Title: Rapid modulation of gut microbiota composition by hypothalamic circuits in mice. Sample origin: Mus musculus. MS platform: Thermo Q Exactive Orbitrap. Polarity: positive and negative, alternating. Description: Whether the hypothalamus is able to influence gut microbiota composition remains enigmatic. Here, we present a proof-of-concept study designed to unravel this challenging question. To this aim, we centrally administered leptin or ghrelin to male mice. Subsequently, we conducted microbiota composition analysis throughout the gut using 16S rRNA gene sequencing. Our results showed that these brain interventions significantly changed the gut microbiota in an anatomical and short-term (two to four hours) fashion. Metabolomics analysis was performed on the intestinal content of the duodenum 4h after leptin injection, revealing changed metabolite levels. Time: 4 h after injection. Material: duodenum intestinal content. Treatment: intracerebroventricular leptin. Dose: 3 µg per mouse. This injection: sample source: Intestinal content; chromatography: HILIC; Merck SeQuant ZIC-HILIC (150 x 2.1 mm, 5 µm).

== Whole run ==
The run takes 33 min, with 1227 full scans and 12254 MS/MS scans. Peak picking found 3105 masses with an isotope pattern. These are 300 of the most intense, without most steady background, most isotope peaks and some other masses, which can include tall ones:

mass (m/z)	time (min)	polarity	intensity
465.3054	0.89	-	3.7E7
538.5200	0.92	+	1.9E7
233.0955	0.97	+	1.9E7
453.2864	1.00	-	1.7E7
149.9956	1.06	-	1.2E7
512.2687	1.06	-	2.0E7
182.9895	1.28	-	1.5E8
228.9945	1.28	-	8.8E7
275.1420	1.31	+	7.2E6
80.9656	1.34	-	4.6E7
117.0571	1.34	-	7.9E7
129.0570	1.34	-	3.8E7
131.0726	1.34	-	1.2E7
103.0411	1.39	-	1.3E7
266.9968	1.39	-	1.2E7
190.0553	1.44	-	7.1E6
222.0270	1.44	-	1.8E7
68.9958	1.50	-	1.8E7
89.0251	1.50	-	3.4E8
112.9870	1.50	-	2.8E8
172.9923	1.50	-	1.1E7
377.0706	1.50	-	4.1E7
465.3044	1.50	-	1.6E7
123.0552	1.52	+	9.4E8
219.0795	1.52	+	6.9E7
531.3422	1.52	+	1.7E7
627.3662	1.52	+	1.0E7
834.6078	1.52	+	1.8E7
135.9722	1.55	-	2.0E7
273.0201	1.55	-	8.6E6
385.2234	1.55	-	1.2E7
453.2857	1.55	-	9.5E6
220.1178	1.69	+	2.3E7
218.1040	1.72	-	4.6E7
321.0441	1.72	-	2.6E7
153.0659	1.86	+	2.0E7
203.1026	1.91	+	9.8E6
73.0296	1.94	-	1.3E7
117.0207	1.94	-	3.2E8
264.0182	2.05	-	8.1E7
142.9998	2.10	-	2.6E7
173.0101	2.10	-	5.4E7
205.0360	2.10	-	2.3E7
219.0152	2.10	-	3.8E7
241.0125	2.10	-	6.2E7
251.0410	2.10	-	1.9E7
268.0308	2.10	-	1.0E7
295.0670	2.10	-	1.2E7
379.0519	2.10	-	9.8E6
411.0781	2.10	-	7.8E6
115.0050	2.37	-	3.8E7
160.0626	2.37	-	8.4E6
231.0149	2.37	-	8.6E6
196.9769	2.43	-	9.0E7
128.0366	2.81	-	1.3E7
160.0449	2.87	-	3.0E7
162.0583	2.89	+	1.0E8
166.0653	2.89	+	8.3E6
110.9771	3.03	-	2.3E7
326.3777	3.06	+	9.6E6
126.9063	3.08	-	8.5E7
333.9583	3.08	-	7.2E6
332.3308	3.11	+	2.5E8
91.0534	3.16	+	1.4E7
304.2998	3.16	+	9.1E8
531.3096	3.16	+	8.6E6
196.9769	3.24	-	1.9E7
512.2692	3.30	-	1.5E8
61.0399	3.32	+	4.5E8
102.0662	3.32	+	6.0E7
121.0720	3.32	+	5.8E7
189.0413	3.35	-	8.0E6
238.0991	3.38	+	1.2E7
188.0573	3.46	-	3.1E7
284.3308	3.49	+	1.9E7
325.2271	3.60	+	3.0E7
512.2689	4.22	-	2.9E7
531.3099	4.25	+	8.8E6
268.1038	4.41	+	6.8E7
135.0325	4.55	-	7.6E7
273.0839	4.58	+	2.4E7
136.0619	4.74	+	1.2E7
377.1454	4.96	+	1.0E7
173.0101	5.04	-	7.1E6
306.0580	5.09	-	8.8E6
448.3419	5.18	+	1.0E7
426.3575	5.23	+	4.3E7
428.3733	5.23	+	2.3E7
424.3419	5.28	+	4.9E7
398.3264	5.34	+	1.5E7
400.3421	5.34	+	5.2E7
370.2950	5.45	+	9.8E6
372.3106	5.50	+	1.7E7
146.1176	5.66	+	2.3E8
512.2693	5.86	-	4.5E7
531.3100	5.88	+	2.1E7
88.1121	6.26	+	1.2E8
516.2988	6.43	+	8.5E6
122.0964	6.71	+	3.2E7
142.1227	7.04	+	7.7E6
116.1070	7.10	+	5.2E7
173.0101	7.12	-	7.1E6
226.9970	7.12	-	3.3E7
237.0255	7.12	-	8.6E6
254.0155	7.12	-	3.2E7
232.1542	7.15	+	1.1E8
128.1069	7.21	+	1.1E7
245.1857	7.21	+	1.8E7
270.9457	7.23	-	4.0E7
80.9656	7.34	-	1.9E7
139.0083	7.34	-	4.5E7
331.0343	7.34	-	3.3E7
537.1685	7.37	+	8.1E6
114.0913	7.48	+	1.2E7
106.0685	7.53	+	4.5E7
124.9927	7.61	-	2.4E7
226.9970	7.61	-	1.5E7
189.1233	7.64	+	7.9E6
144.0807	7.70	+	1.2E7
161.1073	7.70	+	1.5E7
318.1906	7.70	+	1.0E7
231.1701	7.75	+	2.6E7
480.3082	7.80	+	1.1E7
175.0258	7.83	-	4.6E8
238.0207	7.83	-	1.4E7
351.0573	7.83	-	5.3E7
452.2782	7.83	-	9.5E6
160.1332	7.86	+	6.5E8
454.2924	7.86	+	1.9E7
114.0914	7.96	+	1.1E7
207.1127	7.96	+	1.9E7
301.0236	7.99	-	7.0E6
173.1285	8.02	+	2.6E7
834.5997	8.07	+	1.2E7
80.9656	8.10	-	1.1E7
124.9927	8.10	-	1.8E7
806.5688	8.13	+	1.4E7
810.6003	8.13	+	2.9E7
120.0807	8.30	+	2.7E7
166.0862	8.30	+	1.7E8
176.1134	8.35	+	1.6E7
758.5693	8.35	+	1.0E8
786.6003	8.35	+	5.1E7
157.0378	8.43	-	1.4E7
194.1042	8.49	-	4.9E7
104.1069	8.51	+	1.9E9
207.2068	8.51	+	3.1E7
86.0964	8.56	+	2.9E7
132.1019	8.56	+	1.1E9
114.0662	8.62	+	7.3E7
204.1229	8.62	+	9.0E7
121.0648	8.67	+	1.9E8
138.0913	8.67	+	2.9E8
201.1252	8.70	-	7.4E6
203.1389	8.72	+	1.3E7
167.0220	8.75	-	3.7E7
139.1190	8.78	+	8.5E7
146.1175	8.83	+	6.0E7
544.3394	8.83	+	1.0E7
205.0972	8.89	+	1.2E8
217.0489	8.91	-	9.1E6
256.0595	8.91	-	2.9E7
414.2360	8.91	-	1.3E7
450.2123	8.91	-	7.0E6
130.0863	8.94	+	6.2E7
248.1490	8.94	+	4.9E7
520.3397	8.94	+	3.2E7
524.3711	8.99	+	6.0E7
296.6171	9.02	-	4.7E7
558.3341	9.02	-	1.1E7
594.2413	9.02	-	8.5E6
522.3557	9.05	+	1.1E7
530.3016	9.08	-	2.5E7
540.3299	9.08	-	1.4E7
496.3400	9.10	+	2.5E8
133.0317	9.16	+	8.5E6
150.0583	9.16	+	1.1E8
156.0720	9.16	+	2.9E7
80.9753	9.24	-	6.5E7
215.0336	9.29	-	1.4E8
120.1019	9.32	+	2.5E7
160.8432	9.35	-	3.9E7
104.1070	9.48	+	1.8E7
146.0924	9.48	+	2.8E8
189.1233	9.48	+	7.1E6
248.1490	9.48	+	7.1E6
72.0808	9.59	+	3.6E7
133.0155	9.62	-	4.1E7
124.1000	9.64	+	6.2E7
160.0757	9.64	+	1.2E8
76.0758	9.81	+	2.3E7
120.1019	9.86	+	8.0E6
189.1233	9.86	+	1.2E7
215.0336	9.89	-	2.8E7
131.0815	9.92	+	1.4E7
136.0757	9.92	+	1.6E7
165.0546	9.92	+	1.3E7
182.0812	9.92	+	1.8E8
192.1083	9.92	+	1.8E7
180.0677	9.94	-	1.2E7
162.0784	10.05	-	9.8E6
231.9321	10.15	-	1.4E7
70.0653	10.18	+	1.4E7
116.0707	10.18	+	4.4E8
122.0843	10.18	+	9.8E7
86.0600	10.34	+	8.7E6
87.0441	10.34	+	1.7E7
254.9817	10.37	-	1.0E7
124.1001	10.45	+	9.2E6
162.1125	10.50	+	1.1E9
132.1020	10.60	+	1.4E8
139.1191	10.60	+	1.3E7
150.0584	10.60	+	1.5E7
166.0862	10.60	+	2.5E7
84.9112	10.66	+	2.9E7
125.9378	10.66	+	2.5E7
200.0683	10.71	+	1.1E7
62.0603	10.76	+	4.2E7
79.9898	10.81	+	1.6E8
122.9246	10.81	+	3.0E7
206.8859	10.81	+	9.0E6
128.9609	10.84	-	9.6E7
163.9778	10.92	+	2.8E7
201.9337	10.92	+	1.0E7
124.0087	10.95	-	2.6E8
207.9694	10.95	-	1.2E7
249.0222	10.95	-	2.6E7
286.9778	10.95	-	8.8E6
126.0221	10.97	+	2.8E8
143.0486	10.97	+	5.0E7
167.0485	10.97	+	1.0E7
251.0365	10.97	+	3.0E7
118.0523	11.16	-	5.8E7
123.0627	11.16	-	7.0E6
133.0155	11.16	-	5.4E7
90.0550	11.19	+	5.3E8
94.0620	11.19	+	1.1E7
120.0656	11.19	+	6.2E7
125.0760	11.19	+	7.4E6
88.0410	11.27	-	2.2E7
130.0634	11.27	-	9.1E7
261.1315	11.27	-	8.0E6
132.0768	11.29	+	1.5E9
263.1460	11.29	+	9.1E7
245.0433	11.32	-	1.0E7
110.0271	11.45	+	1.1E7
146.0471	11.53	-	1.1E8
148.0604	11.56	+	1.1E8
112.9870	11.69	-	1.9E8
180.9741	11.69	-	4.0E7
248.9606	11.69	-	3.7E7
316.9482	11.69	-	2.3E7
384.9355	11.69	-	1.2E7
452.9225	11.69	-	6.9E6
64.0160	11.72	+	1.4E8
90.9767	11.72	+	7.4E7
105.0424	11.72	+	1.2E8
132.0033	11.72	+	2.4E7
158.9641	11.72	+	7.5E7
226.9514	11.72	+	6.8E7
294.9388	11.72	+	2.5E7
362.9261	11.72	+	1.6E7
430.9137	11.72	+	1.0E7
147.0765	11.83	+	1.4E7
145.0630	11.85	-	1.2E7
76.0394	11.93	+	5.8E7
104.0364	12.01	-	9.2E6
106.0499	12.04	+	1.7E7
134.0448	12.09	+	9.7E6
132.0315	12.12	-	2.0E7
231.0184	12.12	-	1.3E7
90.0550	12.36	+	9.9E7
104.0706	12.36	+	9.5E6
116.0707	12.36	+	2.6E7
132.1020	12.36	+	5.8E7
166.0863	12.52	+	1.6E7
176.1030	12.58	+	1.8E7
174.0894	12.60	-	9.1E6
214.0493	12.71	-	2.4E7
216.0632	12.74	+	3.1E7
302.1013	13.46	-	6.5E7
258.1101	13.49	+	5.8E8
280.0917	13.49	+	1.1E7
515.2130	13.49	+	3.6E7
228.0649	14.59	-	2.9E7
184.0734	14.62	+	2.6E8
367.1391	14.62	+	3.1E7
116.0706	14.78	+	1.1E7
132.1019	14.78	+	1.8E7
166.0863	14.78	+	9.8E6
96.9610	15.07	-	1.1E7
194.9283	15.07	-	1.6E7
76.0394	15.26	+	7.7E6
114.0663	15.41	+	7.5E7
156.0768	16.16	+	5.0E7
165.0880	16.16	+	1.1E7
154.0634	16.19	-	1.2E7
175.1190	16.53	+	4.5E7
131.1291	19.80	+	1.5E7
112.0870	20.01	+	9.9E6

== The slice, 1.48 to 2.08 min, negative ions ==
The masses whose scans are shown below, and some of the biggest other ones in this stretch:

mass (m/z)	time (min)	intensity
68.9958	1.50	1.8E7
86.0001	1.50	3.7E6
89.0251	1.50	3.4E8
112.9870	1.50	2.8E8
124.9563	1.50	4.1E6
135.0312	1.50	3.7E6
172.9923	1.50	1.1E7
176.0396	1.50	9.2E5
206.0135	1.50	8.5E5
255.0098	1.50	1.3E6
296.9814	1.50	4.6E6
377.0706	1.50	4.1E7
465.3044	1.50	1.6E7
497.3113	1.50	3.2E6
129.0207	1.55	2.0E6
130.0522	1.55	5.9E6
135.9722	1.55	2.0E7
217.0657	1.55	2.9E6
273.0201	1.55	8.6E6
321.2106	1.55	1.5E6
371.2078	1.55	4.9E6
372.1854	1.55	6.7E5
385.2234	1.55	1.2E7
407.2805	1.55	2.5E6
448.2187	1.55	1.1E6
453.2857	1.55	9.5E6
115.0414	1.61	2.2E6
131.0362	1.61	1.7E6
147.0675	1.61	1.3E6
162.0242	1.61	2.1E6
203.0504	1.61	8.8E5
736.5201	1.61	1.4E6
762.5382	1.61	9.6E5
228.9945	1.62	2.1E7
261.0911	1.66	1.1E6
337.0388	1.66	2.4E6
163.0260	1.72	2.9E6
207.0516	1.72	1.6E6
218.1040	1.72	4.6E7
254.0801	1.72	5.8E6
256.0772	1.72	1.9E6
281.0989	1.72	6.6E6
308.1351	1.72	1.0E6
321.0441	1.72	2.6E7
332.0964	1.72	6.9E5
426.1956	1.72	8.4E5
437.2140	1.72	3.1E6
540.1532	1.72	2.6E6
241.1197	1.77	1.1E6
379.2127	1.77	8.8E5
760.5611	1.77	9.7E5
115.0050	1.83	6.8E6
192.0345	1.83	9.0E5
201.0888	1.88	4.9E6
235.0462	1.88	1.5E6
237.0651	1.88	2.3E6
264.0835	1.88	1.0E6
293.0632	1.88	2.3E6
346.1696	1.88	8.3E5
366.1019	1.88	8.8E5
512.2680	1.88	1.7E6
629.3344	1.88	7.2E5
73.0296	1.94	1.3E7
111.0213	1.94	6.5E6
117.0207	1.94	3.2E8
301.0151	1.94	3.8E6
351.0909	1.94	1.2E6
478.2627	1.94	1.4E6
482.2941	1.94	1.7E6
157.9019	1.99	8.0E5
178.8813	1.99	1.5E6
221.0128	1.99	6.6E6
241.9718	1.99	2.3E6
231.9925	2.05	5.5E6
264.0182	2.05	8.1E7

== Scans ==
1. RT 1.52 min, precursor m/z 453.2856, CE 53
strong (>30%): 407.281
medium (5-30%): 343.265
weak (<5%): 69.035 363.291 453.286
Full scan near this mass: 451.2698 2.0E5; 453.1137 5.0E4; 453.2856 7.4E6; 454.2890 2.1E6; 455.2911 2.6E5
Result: Putatively cholic acid (C24H40O5, [M+HCOO]-): CC(CCC(=O)O)C1CCC2C3C(O)CC4CC(O)CCC4(C)C3CC(O)C12C.
Peak assignments: 453.286 C25H41O7- (precursor); 407.281 C24H39O5- (loss of CH2O2); 363.291 C23H39O3- (*CCC(C)C1CCC2C3C(O)CC4CC(O)CCC4(C)C3CC(O)C12C); 343.265 C23H35O2-; 69.035 C4H5O-

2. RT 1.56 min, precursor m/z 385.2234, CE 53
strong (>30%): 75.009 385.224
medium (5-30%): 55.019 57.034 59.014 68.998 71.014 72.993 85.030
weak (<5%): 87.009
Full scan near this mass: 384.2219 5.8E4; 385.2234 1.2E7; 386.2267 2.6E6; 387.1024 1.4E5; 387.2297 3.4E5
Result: Best ion formula, uncertain: C20H33O7-.
Peak assignments: 385.224 C20H33O7- (precursor); 87.009 C3H3O3-; 85.030 C4H5O2-; 75.009 C2H3O3-; 72.993 C2HO3-; 71.014 C3H3O2-; 68.998 C3HO2-; 59.014 C2H3O2-; 57.034 C3H5O-; 55.019 C3H3O-

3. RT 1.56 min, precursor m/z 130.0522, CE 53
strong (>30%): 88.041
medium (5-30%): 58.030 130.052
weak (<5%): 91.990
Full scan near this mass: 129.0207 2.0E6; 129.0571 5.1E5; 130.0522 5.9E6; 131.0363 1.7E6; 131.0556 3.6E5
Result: Neutral losses: C2H2O to 88.041. By mass alone: 58.030 C2H4NO-.

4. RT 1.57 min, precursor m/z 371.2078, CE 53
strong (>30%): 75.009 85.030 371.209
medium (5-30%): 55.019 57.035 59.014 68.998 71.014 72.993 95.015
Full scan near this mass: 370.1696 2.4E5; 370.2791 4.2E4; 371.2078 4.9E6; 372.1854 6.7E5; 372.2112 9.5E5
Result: Best ion formula, uncertain: C19H31O7-.
Peak assignments: 371.209 C19H31O7- (precursor); 85.030 C4H5O2-; 75.009 C2H3O3-; 72.993 C2HO3-; 71.014 C3H3O2-; 68.998 C3HO2-; 59.014 C2H3O2-; 57.035 C3H5O-; 55.019 C3H3O-

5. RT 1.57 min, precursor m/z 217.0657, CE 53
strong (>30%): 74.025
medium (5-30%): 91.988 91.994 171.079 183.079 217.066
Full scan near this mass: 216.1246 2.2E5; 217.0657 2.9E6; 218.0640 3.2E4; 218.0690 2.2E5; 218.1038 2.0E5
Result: Likely formula C8H14N2O3S ([M-H]-, ion C8H13N2O3S-).
Peak assignments: 217.066 C8H13N2O3S- (precursor); 183.079 C8H11N2O3- (loss of H2S); 74.025 C2H4NO2-
Candidates for C8H14N2O3S [M-H]-, with the chance of each: CC1(C)SCNC1C(=O)NCC(=O)O (in silico) 0.15; none of these 0.85

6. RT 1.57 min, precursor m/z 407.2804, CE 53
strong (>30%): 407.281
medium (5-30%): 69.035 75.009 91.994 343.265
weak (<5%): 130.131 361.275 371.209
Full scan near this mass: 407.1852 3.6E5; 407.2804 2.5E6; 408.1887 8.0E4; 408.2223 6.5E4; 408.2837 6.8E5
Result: Comes out with scan 1, and together they fit one molecule, C24H40O5, as [M+HCOO]- there and [M-H]- here. That would make the ion C24H39O5-.
Peak assignments: 407.281 C24H39O5- (precursor); 361.275 C23H37O3- (loss of CH2O2); 343.265 C23H35O2- (loss of CH2O2 + H2O); 75.009 C2H3O3-; 69.035 C4H5O-

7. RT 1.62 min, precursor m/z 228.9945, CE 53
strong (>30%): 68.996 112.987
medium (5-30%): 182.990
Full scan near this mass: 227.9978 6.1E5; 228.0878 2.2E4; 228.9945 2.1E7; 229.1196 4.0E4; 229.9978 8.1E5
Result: Best ion formula, uncertain: C4H3F6O4-.
Peak assignments: 182.990 C3HF6O2- (loss of CH2O2); 68.996 CF3-

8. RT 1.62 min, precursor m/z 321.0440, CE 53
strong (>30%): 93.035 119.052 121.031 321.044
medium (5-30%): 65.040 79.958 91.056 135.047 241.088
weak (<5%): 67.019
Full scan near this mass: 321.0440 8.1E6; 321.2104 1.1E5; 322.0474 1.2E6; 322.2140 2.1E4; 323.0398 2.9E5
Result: The ion is C15H13O6S-.

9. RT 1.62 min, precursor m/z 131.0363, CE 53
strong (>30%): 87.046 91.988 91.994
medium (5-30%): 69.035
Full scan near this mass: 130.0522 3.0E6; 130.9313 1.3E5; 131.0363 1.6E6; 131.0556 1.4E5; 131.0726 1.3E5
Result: Likely formula C5H8O4 ([M-H]-, ion C5H7O4-).
Peak assignments: 87.046 C4H7O2- (loss of CO2); 69.035 C4H5O- (loss of CH2O3)
Candidates for C5H8O4 [M-H]-, with the chance of each: 2-hydroxy-2-methyl-3-oxobutanoic acid, CC(=O)C(C)(O)C(=O)O 0.07; Glutaric acid, O=C(O)CCCC(=O)O 0.07; Methylsuccinic acid, CC(CC(=O)O)C(=O)O 0.07; none of these 0.79

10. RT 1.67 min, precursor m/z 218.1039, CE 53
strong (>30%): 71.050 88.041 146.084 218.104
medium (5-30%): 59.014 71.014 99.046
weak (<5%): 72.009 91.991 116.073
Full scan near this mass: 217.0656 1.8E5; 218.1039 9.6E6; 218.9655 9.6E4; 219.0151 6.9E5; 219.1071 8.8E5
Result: pantothenic acid, C9H17NO5, [M-H]-, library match (level 2). SMILES CC(C)(CO)C(O)C(=O)NCCC(=O)O Stereochemistry is not determined.
Peak assignments: 218.104 C9H16NO5- (precursor); 99.046 C5H7O2-; 88.041 C3H6NO2-; 72.009 C2H2NO2-; 71.050 C4H7O- (*C(C)(C)CO); 71.014 C3H3O2-; 59.014 C2H3O2- acetate or sugar cross-ring ion

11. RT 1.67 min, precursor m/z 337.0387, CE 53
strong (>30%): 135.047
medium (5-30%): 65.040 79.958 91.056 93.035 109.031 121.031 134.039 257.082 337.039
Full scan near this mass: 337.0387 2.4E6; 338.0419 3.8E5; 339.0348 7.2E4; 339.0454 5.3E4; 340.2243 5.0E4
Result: Likely formula C15H14O7S ([M-H]-, ion C15H13O7S-).

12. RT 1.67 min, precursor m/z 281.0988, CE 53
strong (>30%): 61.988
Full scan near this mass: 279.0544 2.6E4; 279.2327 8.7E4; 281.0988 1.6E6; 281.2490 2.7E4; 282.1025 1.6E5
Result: Comes out with scan 10, and together they fit one molecule, C9H17NO5, as [M-H]- there and [M+NO3]- here. That would make the ion C9H17N2O8-.

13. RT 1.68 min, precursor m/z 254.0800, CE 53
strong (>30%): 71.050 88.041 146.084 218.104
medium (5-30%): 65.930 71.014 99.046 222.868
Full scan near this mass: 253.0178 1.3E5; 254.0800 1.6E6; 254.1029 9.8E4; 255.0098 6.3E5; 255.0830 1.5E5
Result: Comes out with scan 10, and together they fit one molecule, C9H17NO5, as [M-H]- there and [M+Cl]- here. [M+Cl]- of C9H17NO5, probably pantothenic acid, CC(C)(CO)C(O)C(=O)NCCC(=O)O. Likely class: Organooxygen compounds.
Peak assignments: 218.104 C9H16NO5- (loss of HCl); 88.041 C3H6NO2-; 71.050 C4H7O- (*C(C)(C)CO); 71.014 C3H3O2-
Candidates for C9H17NO5 [M+Cl]-, with the chance of each: pantothenic acid, CC(C)(CO)C(O)C(=O)NCCC(=O)O 0.86; none of these 0.14

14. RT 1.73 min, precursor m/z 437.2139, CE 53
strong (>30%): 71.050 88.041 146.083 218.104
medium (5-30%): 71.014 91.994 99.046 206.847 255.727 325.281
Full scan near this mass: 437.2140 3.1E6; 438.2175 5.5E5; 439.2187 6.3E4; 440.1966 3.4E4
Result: Appears at about the same time as scan 10, and the two masses fit one molecule, C9H17NO5, as [M-H]- there and [2M-H]- here. So this ion is probably C18H33N2O10-.
Peak assignments: 218.104 C9H16NO5-; 99.046 C5H7O2-; 88.041 C3H6NO2-; 71.050 C4H7O-; 71.014 C3H3O2-

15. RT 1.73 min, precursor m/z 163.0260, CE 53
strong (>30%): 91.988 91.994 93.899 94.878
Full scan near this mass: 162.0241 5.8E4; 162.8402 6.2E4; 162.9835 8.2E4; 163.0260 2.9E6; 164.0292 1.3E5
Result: Likely inorganic or metal-containing ion.

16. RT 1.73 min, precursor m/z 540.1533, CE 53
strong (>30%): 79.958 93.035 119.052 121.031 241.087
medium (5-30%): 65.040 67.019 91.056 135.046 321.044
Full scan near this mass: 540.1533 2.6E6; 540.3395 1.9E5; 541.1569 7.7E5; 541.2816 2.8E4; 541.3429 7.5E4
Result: By mass alone: 67.019 C4H3O-, 65.040 C5H5-.

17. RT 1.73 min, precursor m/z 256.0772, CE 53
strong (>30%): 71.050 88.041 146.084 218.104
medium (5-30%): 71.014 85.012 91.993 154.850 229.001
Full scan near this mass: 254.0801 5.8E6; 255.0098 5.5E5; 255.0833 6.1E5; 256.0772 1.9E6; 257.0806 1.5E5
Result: [M+Cl]- of C9H17NO5, probably pantothenic acid, CC(C)(CO)C(O)C(=O)NCCC(=O)O. Likely class: Organooxygen compounds. What was isolated is the M+2 isotope of that ion.

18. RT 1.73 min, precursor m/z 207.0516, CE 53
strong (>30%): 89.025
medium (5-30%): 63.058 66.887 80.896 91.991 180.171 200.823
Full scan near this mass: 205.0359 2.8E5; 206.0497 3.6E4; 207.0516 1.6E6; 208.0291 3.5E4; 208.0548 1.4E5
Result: Best ion formula, uncertain: C7H11O7-. This scan alone may not settle the call.
Peak assignments: 89.025 C3H5O3-

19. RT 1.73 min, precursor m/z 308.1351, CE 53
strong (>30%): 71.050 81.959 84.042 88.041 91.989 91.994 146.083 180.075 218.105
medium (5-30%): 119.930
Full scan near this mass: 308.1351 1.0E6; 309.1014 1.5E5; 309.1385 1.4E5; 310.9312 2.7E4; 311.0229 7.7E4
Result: The ion is C12H22NO8-.
Peak assignments: 218.105 C9H16NO5- (loss of C3H6O3); 146.083 C6H12NO3-; 88.041 C3H6NO2-; 71.050 C4H7O-

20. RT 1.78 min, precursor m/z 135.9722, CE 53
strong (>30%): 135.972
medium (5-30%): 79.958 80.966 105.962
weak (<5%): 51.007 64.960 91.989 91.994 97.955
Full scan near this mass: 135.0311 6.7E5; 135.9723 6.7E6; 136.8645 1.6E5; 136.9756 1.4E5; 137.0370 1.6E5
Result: Likely inorganic or metal-containing ion.

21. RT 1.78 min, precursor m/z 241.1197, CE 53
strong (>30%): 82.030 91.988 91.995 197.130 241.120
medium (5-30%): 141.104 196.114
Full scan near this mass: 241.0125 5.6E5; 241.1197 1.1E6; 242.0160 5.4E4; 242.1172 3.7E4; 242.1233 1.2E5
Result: The ion is C11H17N2O4-. This scan alone may not settle the call.

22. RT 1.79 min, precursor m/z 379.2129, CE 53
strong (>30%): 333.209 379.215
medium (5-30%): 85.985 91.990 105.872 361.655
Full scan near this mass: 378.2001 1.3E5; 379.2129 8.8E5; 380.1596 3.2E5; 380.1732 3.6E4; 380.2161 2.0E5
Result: The ion is C21H31O6-.

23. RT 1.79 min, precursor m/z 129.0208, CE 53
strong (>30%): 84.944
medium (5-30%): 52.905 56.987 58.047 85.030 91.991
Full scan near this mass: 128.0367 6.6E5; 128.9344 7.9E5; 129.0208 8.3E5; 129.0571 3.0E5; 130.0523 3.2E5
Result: By mass alone: 85.030 C4H5O2-. The spectrum may be mixed.

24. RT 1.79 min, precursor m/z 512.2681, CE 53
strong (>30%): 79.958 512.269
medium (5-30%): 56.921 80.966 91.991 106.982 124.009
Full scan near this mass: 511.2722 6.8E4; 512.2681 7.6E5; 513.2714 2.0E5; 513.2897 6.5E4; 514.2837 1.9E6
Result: Likely formula C26H43NO7S ([M-H]-, ion C26H42NO7S-).
Peak assignments: 512.269 C26H42NO7S- (precursor); 80.966 HO3S-
Candidates for C26H43NO7S [M-H]-, with the chance of each: CC(C=CC(=O)NCCS(=O)(=O)O)C1CCC2C3C(O)C(O)C4CC(O)CCC4(C)C3CCC12C 0.09; CC(CCC(=O)NCCS(=O)(=O)O)C1CCC2C3C(O)C=C4CC(O)CCC4(C)C3CC(O)C12C (in silico) 0.04; none of these 0.87

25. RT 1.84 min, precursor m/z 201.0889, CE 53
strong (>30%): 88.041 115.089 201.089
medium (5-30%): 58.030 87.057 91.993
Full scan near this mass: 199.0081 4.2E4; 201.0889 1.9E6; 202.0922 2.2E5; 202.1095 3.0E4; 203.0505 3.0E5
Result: [M-H]- of C8H14N2O4; probably 2-[[(2S)-2-acetamidopropanoyl]amino]propanoic acid, CC(=O)NC(C)C(=O)NC(C)C(=O)O or a near isomer.
Peak assignments: 201.089 C8H13N2O4- (precursor); 88.041 C3H6NO2-; 87.057 C3H7N2O-; 58.030 C2H4NO-

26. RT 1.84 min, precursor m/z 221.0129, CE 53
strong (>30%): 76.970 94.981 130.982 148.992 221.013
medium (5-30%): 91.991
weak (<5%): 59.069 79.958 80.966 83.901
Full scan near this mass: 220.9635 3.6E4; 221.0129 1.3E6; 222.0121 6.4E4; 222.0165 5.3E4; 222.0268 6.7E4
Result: Likely inorganic or metal-containing ion.

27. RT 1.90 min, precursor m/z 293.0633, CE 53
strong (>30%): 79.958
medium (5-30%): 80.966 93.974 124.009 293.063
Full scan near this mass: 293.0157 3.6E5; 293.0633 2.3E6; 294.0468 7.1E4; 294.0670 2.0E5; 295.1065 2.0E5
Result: Ranked ion formulas (unconfirmed): C10H17N2O4S2-, score 0.15.

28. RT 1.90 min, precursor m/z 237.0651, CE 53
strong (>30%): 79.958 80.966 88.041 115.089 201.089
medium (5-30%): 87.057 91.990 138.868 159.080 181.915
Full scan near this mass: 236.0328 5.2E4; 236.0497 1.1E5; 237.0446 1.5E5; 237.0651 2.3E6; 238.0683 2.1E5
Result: Appears at about the same time as scan 25, and the two masses fit one molecule, C8H14N2O4, as [M-H]- there and [M+Cl]- here. [M+Cl]- of C8H14N2O4; probably 2-[[(2S)-2-acetamidopropanoyl]amino]propanoic acid, CC(=O)NC(C)C(=O)NC(C)C(=O)O or a near isomer.

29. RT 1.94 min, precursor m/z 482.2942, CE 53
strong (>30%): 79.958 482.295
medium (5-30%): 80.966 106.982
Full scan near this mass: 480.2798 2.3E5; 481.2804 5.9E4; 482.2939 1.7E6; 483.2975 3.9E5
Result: Likely formula C26H45NO5S ([M-H]-, ion C26H44NO5S-).
Peak assignments: 482.295 C26H44NO5S- (precursor); 80.966 HO3S-
Candidates for C26H45NO5S [M-H]-, with the chance of each: CC(CCC(=O)O)C1CCC2C3CCC4CC(NCCS(=O)(=O)O)CCC4(C)C3CCC12C 0.16; CC(CCC(=O)NCCS(=O)(=O)O)C1CCC2C3C(O)CC4CCCCC4(C)C3CCC12C 0.12; Taurolithocholic acid, CC(CCC(=O)NCCS(=O)(=O)O)C1CCC2C3CCC4CC(O)CCC4(C)C3CCC12C 0.05; none of these 0.67

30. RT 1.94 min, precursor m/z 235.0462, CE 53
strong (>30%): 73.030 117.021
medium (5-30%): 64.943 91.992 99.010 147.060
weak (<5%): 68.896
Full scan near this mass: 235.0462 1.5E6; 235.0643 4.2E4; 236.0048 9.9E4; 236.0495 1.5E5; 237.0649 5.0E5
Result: The ion is C8H11O8-.
Peak assignments: 73.030 C3H5O2-

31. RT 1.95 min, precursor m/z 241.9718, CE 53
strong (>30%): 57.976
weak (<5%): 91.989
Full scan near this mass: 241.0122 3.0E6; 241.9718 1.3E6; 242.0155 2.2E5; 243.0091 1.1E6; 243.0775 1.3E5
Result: Likely inorganic or metal-containing ion.

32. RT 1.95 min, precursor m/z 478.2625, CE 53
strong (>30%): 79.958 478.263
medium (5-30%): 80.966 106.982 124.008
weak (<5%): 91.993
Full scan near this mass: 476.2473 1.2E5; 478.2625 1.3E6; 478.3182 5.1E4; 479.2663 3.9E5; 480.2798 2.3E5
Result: Ranked ion formulas (unconfirmed): C26H40NO5S-, score 0.09.

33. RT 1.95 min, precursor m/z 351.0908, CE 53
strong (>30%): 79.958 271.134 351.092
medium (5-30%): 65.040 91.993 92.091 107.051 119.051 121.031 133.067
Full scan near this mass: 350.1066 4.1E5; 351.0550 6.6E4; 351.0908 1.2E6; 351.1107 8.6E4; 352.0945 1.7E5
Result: Likely formula C17H20O6S ([M-H]-, ion C17H19O6S-).
Peak assignments: 351.092 C17H19O6S- (precursor); 271.134 C17H19O3- (loss of SO3); 119.051 C8H7O-; 65.040 C5H5-

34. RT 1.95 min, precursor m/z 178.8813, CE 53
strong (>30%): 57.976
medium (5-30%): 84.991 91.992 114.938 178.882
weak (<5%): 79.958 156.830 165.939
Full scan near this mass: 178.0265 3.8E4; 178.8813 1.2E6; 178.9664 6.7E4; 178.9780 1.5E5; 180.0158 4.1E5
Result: Likely inorganic or metal-containing ion.

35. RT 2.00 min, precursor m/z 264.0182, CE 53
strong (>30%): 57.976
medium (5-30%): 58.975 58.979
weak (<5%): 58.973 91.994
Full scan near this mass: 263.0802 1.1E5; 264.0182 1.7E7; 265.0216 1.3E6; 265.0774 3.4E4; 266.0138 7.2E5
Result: Likely inorganic or metal-containing ion.

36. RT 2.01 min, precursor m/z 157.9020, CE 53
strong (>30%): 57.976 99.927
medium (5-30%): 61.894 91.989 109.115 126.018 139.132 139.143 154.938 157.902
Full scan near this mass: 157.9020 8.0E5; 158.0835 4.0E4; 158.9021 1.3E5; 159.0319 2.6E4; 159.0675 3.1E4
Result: Likely inorganic or metal-containing ion.

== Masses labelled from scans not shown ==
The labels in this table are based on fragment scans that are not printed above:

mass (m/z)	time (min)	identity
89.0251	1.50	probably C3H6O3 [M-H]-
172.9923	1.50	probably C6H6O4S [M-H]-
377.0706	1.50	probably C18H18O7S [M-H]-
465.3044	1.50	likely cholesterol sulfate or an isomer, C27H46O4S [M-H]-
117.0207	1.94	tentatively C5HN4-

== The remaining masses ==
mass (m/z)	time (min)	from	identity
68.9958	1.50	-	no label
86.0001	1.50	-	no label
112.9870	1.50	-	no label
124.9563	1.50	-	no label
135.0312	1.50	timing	probably [M+HCOO]- of the molecule that gives 89.0251 (C3H6O3)
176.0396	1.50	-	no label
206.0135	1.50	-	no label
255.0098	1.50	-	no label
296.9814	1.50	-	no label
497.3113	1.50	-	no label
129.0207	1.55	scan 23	no label
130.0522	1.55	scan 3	no label
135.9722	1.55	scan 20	probably an inorganic or metal-containing ion
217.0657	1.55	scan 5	probably C8H14N2O3S [M-H]-
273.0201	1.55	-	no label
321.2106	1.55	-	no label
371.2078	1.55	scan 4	tentatively C19H31O7-
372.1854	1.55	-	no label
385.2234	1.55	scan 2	tentatively C20H33O7-
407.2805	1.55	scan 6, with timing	probably [M-H]- of the molecule that gives 453.2857 (putatively cholic acid)
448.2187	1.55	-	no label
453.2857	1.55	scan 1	putatively cholic acid, C24H40O5 [M+HCOO]-
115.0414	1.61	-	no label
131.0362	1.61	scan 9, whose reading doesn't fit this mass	no label
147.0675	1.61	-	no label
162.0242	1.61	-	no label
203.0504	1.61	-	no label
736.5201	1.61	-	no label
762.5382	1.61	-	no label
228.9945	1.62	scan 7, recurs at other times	tentatively C4H3F6O4- (perhaps background, or a peak's tail)
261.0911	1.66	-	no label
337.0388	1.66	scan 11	probably C15H14O7S [M-H]-
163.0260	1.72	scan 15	probably an inorganic or metal-containing ion
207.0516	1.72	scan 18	tentatively C7H11O7-
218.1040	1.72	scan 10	putatively pantothenic acid, C9H17NO5 [M-H]-
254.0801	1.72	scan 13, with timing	probably [M+Cl]- of the molecule that gives 218.1040 (putatively pantothenic acid)
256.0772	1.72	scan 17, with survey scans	probably an isotope peak of 254.0801
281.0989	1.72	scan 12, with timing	probably [M+NO3]- of the molecule that gives 218.1040 (putatively pantothenic acid)
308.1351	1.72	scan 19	C12H22NO8-
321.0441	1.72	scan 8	probably C15H13O6S-
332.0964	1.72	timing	probably [M+CF3COO]- of the molecule that gives 218.1040 (putatively pantothenic acid)
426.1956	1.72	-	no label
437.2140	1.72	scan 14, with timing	probably [2M-H]- of the molecule that gives 218.1040 (putatively pantothenic acid)
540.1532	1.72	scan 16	no label
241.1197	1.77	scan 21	probably C11H17N2O4-
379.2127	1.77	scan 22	probably C21H31O6-
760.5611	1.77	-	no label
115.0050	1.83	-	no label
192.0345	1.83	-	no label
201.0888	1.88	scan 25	likely 2-[[(2S)-2-acetamidopropanoyl]amino]propanoic acid or an isomer, C8H14N2O4 [M-H]-
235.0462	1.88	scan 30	C8H11O8-
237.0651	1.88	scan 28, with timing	probably [M+Cl]- of the molecule that gives 201.0888 (C8H14N2O4)
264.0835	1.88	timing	probably [M+NO3]- of the molecule that gives 201.0888 (C8H14N2O4)
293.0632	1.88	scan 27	no label
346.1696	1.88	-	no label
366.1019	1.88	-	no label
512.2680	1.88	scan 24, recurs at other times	probably C26H43NO7S [M-H]- (perhaps background, or a peak's tail)
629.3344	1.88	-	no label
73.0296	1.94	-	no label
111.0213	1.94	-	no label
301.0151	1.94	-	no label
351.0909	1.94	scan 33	probably C17H20O6S [M-H]-
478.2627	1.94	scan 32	no label
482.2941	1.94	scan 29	probably C26H45NO5S [M-H]-
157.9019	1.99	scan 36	probably an inorganic or metal-containing ion
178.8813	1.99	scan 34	probably an inorganic or metal-containing ion
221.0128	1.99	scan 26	probably an inorganic or metal-containing ion
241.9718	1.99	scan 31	probably an inorganic or metal-containing ion
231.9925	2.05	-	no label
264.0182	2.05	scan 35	probably an inorganic or metal-containing ion

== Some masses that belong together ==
- At 1.50 min, 2 masses probably come from one molecule, C3H6O3: 89.0251 [M-H]- and 135.0312 [M+HCOO]-.
- At 1.55 min, 2 masses probably come from one molecule, putatively cholic acid (C24H40O5): 453.2857 [M+HCOO]- and 407.2805 [M-H]-.
- At 1.72 min, 5 masses probably come from one molecule, putatively pantothenic acid (C9H17NO5): 218.1040 [M-H]-, 254.0801 [M+Cl]-, 281.0989 [M+NO3]-, 332.0964 [M+CF3COO]- and 437.2140 [2M-H]-.
- At 1.88 min, 3 masses probably come from one molecule, likely 2-[[(2S)-2-acetamidopropanoyl]amino]propanoic acid or an isomer (C8H14N2O4): 201.0888 [M-H]-, 237.0651 [M+Cl]- and 264.0835 [M+NO3]-.